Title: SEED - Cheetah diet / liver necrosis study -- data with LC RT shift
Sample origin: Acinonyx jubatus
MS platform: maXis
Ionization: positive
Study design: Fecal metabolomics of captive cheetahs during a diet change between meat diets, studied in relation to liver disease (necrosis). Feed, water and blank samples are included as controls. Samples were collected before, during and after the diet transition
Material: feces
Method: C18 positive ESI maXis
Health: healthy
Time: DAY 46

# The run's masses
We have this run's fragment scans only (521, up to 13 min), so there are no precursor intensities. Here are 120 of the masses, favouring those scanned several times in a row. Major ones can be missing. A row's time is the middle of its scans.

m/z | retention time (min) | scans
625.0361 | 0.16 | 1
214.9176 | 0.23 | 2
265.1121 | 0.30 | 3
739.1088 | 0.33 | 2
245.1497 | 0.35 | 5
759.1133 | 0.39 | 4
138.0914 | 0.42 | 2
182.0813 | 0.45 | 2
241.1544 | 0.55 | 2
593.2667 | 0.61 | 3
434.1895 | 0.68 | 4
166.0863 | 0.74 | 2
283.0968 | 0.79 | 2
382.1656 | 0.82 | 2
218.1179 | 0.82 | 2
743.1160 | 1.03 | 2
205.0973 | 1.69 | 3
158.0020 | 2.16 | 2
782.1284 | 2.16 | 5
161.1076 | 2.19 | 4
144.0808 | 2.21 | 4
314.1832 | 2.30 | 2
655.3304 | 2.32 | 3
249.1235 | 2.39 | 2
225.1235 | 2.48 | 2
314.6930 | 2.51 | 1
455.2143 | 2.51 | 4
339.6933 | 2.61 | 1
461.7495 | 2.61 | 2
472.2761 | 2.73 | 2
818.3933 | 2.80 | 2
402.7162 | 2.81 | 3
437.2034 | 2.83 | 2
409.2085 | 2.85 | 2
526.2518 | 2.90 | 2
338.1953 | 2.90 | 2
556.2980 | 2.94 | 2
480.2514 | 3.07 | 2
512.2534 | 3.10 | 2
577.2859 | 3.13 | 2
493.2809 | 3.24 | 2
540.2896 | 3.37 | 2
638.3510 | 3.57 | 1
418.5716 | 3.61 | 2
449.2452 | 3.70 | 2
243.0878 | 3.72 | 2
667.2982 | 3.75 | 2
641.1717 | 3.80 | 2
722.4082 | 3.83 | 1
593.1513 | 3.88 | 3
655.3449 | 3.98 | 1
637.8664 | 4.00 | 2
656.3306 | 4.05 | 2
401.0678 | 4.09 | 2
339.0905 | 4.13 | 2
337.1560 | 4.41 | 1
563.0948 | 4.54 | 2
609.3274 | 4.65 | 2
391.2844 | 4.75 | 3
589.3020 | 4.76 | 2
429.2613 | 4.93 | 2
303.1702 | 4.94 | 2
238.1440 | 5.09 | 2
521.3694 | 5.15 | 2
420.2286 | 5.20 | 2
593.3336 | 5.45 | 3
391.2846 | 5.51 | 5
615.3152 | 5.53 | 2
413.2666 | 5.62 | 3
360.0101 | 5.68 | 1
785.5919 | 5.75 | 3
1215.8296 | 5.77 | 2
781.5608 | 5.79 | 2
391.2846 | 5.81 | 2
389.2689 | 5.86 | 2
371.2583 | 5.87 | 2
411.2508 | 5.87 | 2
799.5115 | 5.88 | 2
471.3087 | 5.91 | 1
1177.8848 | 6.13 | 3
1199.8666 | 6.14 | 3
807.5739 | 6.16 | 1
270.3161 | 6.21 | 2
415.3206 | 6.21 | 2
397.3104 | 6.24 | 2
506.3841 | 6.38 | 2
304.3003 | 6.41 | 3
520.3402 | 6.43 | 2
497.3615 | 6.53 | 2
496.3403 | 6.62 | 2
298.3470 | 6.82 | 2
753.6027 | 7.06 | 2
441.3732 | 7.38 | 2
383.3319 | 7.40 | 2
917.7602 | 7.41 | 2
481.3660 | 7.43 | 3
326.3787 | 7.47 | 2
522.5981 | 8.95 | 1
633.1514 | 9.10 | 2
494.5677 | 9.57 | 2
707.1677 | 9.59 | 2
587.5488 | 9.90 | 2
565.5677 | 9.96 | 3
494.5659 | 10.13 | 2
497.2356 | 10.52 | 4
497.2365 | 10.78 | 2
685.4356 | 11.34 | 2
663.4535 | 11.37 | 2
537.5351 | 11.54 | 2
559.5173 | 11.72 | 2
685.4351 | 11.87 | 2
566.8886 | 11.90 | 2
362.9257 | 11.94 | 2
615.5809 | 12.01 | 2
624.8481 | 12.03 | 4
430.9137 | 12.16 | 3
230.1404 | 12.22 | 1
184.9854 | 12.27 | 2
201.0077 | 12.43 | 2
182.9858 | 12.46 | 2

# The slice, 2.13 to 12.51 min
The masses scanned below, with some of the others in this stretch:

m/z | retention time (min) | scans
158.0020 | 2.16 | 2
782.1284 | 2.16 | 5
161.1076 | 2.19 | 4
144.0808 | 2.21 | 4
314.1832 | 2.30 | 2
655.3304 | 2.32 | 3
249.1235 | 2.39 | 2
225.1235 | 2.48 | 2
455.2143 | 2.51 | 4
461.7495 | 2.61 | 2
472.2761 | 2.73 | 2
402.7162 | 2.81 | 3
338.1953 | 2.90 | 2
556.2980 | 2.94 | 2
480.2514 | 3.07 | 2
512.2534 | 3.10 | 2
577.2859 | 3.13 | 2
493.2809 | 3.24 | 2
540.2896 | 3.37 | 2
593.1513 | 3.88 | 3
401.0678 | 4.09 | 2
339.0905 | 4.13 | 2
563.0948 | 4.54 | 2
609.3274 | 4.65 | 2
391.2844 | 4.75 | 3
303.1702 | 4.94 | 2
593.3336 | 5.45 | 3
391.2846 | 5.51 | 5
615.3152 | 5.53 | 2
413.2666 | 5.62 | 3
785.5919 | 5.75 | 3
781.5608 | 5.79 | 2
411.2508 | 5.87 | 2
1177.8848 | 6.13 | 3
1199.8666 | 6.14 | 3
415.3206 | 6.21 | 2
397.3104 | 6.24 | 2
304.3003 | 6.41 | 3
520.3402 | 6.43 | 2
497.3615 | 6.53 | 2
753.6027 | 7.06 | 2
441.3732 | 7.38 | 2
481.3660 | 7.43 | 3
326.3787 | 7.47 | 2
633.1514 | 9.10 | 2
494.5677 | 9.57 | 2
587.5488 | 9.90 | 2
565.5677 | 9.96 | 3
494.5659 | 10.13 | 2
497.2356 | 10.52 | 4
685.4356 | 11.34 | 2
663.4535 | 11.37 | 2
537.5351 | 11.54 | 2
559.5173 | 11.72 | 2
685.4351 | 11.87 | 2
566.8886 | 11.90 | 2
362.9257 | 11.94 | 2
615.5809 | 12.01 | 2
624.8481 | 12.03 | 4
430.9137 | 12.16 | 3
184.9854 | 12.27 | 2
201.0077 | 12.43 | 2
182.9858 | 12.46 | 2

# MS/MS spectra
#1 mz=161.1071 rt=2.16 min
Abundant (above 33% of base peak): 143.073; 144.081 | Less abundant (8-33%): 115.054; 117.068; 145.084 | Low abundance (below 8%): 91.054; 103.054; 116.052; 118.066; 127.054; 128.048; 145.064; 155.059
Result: [M+H]+ of C10H12N2, probably Tryptamine, NCCc1c[nH]c2ccccc12. Estimated probability 0.83. Likely class: Indoles and derivatives.
Peak assignments: 91.054 = C7H7+ (loss of C3H6N2); 103.054 = C8H7+ (loss of C2H6N2); 115.054 = C9H7+ (loss of CH6N2); 143.073 = C10H9N+•; 144.081 = C10H10N+ (loss of NH3)
Structure candidates for C10H12N2 [M+H]+, most likely first: 0.83 Tryptamine, NCCc1c[nH]c2ccccc12; 0.17 not listed

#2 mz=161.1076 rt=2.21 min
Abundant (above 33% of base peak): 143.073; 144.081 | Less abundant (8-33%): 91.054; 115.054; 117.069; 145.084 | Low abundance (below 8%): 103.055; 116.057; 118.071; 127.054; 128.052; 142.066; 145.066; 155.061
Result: [M+H]+ of C10H12N2, probably Tryptamine, NCCc1c[nH]c2ccccc12. Estimated probability 0.83.
Peak assignments: 91.054 = C7H7+ (loss of C3H6N2); 103.055 = C8H7+ (loss of C2H6N2); 115.054 = C9H7+ (loss of CH6N2); 143.073 = C10H9N+•; 144.081 = C10H10N+ (loss of NH3)
Structure candidates for C10H12N2 [M+H]+, most likely first: 0.83 Tryptamine, NCCc1c[nH]c2ccccc12; 0.17 not listed

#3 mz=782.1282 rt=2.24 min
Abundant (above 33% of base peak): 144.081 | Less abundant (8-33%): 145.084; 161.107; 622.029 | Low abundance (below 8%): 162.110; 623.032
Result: Small ions: 161.107 C10H13N2+, 144.081 C10H10N+. No formula scored well. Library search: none.

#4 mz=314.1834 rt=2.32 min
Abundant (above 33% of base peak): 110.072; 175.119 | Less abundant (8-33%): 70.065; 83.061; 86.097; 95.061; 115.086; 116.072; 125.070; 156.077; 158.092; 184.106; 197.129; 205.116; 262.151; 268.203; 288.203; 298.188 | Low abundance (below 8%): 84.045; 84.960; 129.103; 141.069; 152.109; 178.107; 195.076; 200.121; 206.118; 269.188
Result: Small ions: 158.092 C6H12N3O2+, 115.086 C5H11N2O+, 110.072 C5H8N3+, 86.097 C5H12N+, 84.045 C4H6NO+, 83.061 C4H7N2+, 70.065 C4H8N+. Possible markers: 110.072 (histidine immonium), 70.065 (proline immonium). No formula scored well. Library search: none.

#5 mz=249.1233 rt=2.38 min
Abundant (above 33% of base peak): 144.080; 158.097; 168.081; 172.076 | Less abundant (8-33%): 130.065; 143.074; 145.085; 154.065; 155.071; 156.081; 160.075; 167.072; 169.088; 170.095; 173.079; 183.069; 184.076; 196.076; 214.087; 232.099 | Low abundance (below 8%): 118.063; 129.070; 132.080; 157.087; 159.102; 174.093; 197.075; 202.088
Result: Ion C13H17N2O3+, likely [M+H]+ of C13H16N2O3; structure open. Estimated probability 0.82.
Peak assignments: 129.070 = C10H9+ (loss of C3H8N2O3); 130.065 = C9H8N+ (loss of C4H9NO3); 132.080 = C9H10N+ (loss of C4H7NO3); 143.074 = C10H9N+•; 144.080 = C10H10N+ (loss of C3H7NO3); 154.065 = C11H8N+; 156.081 = C11H10N+ (loss of C2H7NO3); 158.097 = C11H12N+ (loss of C2H5NO3); 160.075 = C10H10NO+ (loss of C3H7NO2); 168.081 = C12H10N+; 169.088 = C12H11N+•; 172.076 = C11H10NO+ (loss of C2H7NO2); 183.069 = C12H9NO+•; 184.076 = C12H10NO+; 196.076 = C13H10NO+ (loss of 2 H2O + NH3); 214.087 = C13H12NO2+ (loss of H2O + NH3)
Structure candidates for C13H16N2O3 [M+H]+, most likely first: 0.26 2-amino-3-[2-(2-hydroxyethyl)-1H-indol-3-yl]propanoic acid, NC(Cc1c(CCO)[nH]c2ccccc12)C(=O)O; 0.06 NC(CC12COCC1Nc1ccccc12)C(=O)O; 0.04 NC(CC12CCOC1Nc1ccccc12)C(=O)O; 0.04 NC(CC12OCCC1Nc1ccccc12)C(=O)O; 0.60 not listed

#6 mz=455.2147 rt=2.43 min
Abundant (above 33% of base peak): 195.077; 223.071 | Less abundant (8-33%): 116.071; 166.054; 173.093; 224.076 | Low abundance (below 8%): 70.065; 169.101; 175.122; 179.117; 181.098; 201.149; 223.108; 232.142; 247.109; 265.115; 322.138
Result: Small ions: 169.101 C13H13+, 116.071 C5H10NO2+, 70.065 C4H8N+. No formula scored well. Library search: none.

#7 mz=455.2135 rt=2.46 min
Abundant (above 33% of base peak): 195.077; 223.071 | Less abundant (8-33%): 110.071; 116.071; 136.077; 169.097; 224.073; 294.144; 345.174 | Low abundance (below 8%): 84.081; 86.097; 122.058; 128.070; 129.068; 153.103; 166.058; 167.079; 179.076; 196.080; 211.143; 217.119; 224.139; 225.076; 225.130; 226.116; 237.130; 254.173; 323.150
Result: Small ions: 169.097 C8H13N2O2+, 116.071 C5H10NO2+, 110.071 C5H8N3+. No formula scored well. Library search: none.

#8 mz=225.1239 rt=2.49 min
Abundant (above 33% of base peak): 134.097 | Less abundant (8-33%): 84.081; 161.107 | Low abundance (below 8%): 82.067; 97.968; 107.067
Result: Best ion formula, uncertain: C11H17N2O3+. Estimated probability 0.63.
Peak assignments: 84.081 = C5H10N+ (loss of C6H7NO3); 134.097 = C9H12N+ (loss of C2H5NO3); 161.107 = C10H13N2+ (loss of CH2O2 + H2O)

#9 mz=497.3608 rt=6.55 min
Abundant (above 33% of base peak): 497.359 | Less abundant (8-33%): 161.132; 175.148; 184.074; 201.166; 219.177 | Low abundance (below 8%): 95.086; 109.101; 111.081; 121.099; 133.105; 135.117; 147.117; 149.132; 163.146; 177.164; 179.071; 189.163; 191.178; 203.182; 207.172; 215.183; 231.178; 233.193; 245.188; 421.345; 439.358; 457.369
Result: Small ions: 161.132 C12H17+, 149.132 C11H17+, 147.117 C11H15+, 135.117 C10H15+, 111.081 C7H11O+, 109.101 C8H13+, 95.086 C7H11+. No formula scored well. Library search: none.

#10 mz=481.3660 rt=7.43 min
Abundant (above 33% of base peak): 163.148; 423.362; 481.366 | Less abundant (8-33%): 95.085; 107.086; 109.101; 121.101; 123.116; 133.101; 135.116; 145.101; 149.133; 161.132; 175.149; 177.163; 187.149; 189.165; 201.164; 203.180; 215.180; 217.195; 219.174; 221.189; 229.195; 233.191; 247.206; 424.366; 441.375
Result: Ion C30H50NaO3+, likely [M+Na]+ of C30H50O3; structure open. Estimated probability 0.87.
Peak assignments: 95.085 = C7H11+; 107.086 = C8H11+; 109.101 = C8H13+; 121.101 = C9H13+; 123.116 = C9H15+; 133.101 = C10H13+; 135.116 = C10H15+; 145.101 = C11H13+; 149.133 = C11H17+; 161.132 = C12H17+; 163.148 = C12H19+; 175.149 = C13H19+; 177.163 = C13H21+; 187.149 = C14H19+; 189.165 = C14H21+; 201.164 = C15H21+; 203.180 = C15H23+; 215.180 = C16H23+; 217.195 = C16H25+; 219.174 = C15H23O+; 221.189 = C15H25O+; 229.195 = C17H25+; 233.191 = C16H25O+; 247.206 = C17H27O+; 423.362 = C30H47O+; 481.366 = C30H50NaO3+ precursor

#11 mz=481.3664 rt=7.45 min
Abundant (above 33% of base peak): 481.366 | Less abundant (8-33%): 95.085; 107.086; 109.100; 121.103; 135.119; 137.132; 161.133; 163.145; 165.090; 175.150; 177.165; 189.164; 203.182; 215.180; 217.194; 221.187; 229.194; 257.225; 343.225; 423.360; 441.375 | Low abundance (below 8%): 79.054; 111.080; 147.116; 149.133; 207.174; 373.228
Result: Ion C30H50NaO3+, likely [M+Na]+ of C30H50O3; structure open. Estimated probability 0.83.
Peak assignments: 79.054 = C6H7+; 95.085 = C7H11+; 107.086 = C8H11+; 109.100 = C8H13+; 111.080 = C7H11O+; 137.132 = C10H17+; 147.116 = C11H15+; 149.133 = C11H17+; 161.133 = C12H17+; 165.090 = C8H14NaO2+; 177.165 = C13H21+; 189.164 = C14H21+; 207.174 = C14H23O+; 215.180 = C16H23+; 221.187 = C13H26NaO+; 229.194 = C17H25+; 343.225 = C20H32NaO3+ (loss of C10H18); 423.360 = C28H48NaO+ (loss of C2H2O2); 481.366 = C30H50NaO3+ precursor

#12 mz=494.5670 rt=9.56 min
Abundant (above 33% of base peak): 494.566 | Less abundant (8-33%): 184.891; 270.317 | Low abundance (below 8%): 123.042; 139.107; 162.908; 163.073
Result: Best ion formula, uncertain: C34H72N+.

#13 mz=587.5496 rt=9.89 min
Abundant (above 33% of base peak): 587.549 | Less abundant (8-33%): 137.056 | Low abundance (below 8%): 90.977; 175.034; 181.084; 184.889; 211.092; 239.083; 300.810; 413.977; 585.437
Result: Ion formula C36H72N2NaO2+; adduct and structure open. This ion alone may not settle the call.

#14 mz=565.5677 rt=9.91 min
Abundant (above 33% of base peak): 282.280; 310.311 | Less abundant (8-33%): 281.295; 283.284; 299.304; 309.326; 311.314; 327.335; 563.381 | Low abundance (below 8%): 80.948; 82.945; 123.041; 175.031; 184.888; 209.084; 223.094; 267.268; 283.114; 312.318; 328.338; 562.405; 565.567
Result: [M+H]+ of C36H72N2O2; probably N-[2-(hexadecanoylamino)ethyl]octadecanamide, CCCCCCCCCCCCCCCCCC(=O)NCCNC(=O)CCCCCCCCCCCCCCC or a near isomer.

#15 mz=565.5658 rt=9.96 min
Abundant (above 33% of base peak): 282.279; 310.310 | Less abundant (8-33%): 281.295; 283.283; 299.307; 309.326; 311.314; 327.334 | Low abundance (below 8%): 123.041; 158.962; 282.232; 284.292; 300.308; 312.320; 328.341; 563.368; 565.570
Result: [M+H]+ of C36H72N2O2; probably N-[2-(hexadecanoylamino)ethyl]octadecanamide, CCCCCCCCCCCCCCCCCC(=O)NCCNC(=O)CCCCCCCCCCCCCCC or a near isomer. Estimated probability 0.73.
Peak assignments: 281.295 = C18H37N2+; 282.279 = C18H36NO+; 309.326 = C20H41N2+; 310.310 = C20H40NO+; 565.570 = C36H73N2O2+ precursor

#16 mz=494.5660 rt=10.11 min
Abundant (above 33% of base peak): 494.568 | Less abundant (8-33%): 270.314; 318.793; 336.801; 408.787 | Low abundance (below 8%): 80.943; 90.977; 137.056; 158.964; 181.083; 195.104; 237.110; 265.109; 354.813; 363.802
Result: Best ion formula, uncertain: C34H72N+. A better scan would help confirm this.

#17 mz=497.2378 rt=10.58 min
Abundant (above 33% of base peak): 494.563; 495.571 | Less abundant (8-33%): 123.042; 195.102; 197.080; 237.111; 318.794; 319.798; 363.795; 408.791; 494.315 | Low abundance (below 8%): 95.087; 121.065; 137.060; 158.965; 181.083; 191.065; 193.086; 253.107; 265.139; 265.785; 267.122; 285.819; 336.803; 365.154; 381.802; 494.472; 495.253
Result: Small ions: 137.060 C8H9O2+, 121.065 C8H9O+. No formula scored well. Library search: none.

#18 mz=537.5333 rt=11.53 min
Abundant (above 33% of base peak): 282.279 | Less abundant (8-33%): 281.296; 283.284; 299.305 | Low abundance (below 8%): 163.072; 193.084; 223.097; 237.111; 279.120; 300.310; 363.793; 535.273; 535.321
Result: Best ion formula, uncertain: C34H69N2O2+. A better scan would help confirm this. Estimated probability 0.74.
Peak assignments: 281.296 = C18H37N2+; 282.279 = C18H36NO+; 299.305 = C18H39N2O+
Structure candidates for C34H68N2O2 [M+H]+, most likely first: 0.25 N-[2-(hexadecanoylamino)ethyl]hexadecanamide, CCCCCCCCCCCCCCCC(=O)NCCNC(=O)CCCCCCCCCCCCCCC; 0.04 2-hexyl-N-[2-(2-hexyldecanoylamino)ethyl]decanamide, CCCCCCCCC(CCCCCC)C(=O)NCCNC(=O)C(CCCCCC)CCCCCCCC; 0.71 not listed

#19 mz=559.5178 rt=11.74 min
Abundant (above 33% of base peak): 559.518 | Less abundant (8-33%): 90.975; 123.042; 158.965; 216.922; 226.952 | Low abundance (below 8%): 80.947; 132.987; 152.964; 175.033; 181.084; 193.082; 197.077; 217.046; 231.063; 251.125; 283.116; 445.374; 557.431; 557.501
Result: Reads as inorganic or metal-containing ion. A better scan would help confirm this. Estimated probability 0.78.

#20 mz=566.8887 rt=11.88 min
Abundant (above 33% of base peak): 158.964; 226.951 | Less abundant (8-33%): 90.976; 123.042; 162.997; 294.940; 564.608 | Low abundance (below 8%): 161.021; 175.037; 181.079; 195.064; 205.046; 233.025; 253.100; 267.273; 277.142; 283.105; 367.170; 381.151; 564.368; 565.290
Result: Reads as salt cluster ion. Estimated probability 0.80.

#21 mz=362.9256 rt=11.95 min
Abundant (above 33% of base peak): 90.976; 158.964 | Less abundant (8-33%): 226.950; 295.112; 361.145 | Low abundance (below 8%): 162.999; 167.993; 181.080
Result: Reads as salt cluster ion. Estimated probability 0.80.

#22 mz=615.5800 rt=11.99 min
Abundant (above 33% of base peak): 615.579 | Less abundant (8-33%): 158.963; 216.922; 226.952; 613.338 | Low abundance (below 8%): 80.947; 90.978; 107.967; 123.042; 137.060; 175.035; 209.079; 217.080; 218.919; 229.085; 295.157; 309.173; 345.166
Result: Reads as inorganic or metal-containing ion. Estimated probability 0.80.

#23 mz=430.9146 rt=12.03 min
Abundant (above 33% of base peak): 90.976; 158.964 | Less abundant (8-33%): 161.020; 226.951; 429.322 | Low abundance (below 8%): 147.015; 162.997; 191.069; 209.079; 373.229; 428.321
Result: Reads as salt cluster ion. Estimated probability 0.84.

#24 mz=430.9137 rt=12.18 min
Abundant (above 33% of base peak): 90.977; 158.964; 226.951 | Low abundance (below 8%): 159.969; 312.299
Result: Reads as salt cluster ion. Estimated probability 0.84.

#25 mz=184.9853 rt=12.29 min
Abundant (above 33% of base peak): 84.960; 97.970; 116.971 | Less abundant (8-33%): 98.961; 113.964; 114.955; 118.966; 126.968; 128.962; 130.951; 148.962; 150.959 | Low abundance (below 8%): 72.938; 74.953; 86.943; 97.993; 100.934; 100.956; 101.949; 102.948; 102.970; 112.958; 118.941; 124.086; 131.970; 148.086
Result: Reads as inorganic or metal-containing ion. Estimated probability 0.80.

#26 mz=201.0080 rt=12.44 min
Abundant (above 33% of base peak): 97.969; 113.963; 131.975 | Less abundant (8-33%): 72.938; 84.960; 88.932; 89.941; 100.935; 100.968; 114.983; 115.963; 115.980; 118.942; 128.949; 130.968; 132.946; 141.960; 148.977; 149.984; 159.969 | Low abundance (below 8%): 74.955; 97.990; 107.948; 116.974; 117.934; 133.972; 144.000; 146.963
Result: Reads as inorganic or metal-containing ion. Estimated probability 0.80.

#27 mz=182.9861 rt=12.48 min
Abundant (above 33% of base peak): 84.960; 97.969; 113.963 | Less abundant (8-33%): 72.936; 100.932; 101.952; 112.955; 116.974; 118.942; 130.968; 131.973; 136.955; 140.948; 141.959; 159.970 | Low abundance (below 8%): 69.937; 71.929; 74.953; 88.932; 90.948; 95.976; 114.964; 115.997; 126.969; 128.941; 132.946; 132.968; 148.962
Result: Reads as inorganic or metal-containing ion. Estimated probability 0.80.

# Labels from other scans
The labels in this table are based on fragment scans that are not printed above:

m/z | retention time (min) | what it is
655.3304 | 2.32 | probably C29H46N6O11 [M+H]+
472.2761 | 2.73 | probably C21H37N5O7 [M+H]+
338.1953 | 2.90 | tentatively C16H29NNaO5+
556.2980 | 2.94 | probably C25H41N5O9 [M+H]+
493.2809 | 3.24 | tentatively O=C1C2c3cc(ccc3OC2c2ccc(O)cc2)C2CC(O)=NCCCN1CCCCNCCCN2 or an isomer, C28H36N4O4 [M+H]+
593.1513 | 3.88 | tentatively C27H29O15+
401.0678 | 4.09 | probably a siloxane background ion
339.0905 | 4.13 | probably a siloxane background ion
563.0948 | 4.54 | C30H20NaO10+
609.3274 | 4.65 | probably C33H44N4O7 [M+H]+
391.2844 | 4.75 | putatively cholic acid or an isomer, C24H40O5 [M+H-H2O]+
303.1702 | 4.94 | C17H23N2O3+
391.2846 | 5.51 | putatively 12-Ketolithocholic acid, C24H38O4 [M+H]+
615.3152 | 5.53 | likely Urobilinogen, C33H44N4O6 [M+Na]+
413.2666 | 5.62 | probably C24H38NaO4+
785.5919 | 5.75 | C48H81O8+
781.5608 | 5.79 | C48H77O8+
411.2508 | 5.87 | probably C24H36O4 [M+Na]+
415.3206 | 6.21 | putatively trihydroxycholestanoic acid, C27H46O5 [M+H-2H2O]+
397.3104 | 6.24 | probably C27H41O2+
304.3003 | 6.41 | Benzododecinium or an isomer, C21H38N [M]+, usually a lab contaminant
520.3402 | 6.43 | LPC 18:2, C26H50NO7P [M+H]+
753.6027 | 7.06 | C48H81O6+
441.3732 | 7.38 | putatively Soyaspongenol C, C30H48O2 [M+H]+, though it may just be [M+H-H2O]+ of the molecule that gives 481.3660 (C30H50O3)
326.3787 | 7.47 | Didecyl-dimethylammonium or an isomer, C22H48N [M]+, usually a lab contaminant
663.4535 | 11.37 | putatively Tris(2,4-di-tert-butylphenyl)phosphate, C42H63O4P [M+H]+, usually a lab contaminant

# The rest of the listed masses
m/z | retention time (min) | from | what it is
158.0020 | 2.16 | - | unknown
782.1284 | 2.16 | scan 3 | unknown
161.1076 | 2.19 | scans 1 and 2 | likely Tryptamine, C10H12N2 [M+H]+
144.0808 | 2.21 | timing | probably [M+H-NH3]+ of the molecule that gives 161.1076 (likely Tryptamine)
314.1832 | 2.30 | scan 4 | unknown
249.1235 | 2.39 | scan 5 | probably C13H16N2O3 [M+H]+
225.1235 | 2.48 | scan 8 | tentatively C11H17N2O3+
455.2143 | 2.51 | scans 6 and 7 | unknown
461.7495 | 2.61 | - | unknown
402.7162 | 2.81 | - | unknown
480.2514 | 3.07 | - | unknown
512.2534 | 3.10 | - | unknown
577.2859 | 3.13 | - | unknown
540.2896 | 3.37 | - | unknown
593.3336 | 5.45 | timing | probably [M+H]+ of the molecule that gives 615.3152 (likely Urobilinogen)
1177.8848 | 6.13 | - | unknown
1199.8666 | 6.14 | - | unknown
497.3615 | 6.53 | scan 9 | unknown
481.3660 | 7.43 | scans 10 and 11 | probably C30H50O3 [M+Na]+
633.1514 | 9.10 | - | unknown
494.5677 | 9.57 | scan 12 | tentatively C34H72N+
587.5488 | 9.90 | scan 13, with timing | probably [M+Na]+ of the molecule that gives 565.5677 (likely N-[2-(hexadecanoylamino)ethyl]octadecanamide or an isomer), usually a lab contaminant
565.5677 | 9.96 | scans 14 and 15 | likely N-[2-(hexadecanoylamino)ethyl]octadecanamide or an isomer, C36H72N2O2 [M+H]+, usually a lab contaminant
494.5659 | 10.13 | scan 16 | tentatively C34H72N+
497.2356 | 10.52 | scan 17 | unknown
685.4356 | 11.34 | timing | probably [M+Na]+ of the molecule that gives 663.4535 (putatively Tris(2,4-di-tert-butylphenyl)phosphate), usually a lab contaminant
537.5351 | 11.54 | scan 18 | tentatively C34H69N2O2+
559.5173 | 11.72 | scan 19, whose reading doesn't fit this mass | unknown
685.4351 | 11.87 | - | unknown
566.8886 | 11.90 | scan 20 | probably a salt cluster ion
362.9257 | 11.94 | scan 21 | probably a salt cluster ion
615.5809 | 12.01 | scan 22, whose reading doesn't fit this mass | unknown
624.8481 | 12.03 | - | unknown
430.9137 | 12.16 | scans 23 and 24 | probably a salt cluster ion
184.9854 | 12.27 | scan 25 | probably an inorganic or metal-containing ion
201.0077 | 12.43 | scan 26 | probably an inorganic or metal-containing ion
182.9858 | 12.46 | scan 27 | probably an inorganic or metal-containing ion

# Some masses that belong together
- At 2.19 min, 2 masses probably come from one molecule, likely Tryptamine (C10H12N2): 161.1076 [M+H]+ and 144.0808 [M+H-NH3]+.
- At 5.53 min, 2 masses probably come from one molecule, likely Urobilinogen (C33H44N4O6): 615.3152 [M+Na]+ and 593.3336 [M+H]+.
- At 9.96 min, 2 masses probably come from one molecule, likely N-[2-(hexadecanoylamino)ethyl]octadecanamide or an isomer (C36H72N2O2), usually a lab contaminant: 565.5677 [M+H]+ and 587.5488 [M+Na]+.
- At 11.37 min, 2 masses probably come from one molecule, putatively Tris(2,4-di-tert-butylphenyl)phosphate (C42H63O4P), usually a lab contaminant: 663.4535 [M+H]+ and 685.4356 [M+Na]+.